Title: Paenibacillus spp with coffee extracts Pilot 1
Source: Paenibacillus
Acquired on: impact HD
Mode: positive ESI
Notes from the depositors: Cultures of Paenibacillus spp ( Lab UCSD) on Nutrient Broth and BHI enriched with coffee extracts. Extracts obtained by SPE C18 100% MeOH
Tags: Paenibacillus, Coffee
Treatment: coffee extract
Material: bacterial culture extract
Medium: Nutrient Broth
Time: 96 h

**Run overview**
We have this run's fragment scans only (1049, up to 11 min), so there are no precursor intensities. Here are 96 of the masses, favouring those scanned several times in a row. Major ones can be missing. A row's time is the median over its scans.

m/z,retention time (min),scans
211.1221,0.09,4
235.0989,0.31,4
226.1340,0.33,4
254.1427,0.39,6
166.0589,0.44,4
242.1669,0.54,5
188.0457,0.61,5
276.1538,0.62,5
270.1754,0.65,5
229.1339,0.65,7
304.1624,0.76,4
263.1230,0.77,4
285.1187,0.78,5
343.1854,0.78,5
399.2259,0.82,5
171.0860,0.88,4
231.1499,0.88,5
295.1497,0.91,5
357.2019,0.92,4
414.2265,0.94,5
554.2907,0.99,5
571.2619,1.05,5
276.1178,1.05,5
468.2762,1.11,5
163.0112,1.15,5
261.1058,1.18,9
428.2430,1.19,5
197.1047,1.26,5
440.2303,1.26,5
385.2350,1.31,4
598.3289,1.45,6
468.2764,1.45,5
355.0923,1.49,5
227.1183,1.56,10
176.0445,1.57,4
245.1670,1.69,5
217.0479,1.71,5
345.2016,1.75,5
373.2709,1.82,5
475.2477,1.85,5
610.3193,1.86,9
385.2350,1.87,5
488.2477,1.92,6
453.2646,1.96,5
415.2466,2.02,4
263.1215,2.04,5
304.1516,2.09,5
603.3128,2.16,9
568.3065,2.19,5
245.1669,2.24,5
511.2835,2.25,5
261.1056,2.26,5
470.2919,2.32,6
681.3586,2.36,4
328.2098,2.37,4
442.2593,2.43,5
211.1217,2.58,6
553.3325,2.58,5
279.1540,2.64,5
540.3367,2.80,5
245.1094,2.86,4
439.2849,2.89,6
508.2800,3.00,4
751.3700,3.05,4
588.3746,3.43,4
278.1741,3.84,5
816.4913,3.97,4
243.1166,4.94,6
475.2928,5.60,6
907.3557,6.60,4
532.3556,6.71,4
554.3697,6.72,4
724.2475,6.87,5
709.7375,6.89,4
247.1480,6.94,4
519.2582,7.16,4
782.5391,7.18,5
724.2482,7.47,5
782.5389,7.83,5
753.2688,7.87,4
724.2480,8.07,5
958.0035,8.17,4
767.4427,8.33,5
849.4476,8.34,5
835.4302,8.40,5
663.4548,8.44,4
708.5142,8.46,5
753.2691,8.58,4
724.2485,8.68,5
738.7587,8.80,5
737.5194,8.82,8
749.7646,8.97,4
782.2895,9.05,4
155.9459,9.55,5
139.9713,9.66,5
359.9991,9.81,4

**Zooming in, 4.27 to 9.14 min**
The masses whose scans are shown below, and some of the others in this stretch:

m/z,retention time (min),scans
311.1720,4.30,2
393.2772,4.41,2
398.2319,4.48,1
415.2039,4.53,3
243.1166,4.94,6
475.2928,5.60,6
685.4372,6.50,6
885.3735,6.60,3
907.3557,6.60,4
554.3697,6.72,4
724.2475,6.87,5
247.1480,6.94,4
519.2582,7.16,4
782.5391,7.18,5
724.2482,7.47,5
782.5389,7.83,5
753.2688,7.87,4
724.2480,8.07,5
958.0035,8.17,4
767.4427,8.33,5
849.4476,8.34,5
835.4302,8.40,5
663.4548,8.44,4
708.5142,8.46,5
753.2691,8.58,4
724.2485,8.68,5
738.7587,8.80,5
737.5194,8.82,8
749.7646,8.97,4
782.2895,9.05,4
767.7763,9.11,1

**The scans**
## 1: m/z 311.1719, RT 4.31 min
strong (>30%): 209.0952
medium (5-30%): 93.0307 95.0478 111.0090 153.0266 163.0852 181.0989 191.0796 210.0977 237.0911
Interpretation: Ion formula probably C14H23N4O4+.
Fragment ions:
209.0952: C13H11N3+•
95.0478: C4H5N3+•

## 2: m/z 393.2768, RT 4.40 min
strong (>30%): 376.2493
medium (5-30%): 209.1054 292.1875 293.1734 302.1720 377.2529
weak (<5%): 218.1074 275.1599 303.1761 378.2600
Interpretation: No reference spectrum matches. Formula candidates: C22H37N2O4+ 0.61. The first would be C22H36N2O4 as [M+H]+. Assuming C22H37N2O4+: fragment formulas: 376.2493 C22H34NO4+, 293.1734 C17H25O4+. Losses from the precursor: NH3 to 376.2493.

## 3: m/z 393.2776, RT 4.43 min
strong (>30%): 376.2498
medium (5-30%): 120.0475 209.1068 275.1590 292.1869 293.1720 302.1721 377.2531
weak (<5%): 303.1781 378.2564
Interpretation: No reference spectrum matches. Formula candidates: C19H41N2O4S+ 0.48; C22H37N2O4+ 0.30. Losses from the precursor: NH3 to 376.2498.

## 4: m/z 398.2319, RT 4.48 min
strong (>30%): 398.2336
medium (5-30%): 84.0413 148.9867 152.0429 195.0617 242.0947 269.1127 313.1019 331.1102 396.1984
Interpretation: Ion formula probably C24H32NO4+. This scan alone may not settle the call.

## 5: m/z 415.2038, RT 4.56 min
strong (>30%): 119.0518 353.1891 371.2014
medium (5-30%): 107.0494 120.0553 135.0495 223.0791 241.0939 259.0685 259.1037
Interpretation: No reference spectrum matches. No formula scored well. Small ions: 107.0494 C7H7O+.

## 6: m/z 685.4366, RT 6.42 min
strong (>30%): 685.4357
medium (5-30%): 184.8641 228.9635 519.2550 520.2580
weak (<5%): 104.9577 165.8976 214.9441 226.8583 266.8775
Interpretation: Ion formula C42H63NaO4P+; adduct and structure open. This ion alone may not settle the call.

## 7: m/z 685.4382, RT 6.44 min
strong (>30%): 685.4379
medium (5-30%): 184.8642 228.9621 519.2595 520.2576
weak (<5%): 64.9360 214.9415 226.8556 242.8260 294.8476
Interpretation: Ion formula C42H63NaO4P+; adduct and structure open. This ion alone may not settle the call.

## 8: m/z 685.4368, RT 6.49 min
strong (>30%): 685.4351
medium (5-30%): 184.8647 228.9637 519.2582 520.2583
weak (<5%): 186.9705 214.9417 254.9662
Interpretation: Ion formula C42H63NaO4P+; adduct and structure open. This ion alone may not settle the call.

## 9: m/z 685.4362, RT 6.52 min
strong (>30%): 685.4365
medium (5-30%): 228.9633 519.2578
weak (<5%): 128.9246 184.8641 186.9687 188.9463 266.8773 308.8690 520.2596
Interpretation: Ion formula probably C42H63NaO4P+. This ion alone may not settle the call.

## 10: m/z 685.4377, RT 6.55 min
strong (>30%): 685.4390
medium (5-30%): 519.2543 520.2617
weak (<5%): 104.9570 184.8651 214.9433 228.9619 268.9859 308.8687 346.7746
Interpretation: Ion formula probably C42H63NaO4P+. This ion alone may not settle the call.

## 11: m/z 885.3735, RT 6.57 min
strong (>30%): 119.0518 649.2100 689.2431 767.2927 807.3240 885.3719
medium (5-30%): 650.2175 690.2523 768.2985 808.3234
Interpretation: Ion formula probably C42H61O20+. This ion alone may not settle the call.
Fragment ions:
885.3719: precursor
807.3240: C36H55O20+
767.2927: C40H47O15+
690.2523: C34H42O15+•
650.2175: C31H38O15+•
649.2100: C31H37O15+

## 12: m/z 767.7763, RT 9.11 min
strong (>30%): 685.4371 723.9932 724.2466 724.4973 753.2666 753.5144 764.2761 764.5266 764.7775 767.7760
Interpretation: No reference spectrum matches. No formula scored well.

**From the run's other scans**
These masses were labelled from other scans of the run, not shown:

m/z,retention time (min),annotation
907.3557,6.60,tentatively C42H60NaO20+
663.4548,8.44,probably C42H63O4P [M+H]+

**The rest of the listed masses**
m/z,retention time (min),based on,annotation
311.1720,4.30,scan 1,tentatively C14H23N4O4+
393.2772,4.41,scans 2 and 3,unknown
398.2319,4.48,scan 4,tentatively C24H32NO4+
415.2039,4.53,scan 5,unknown
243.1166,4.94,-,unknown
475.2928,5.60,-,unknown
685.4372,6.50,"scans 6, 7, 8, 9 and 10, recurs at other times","probably C42H63NaO4P+ (perhaps background, or a peak's tail)"
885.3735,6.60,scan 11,tentatively C42H61O20+
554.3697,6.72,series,"probably an ethoxylated polymer, one of a series with steps of C2H4O"
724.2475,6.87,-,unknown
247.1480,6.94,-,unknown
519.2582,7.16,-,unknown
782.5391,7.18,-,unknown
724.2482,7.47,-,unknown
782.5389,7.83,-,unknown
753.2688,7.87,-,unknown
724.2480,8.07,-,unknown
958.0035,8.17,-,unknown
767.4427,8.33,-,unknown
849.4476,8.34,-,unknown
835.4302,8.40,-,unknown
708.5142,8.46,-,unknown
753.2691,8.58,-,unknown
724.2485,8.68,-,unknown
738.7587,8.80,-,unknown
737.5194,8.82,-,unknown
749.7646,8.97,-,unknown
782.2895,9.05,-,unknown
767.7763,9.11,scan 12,unknown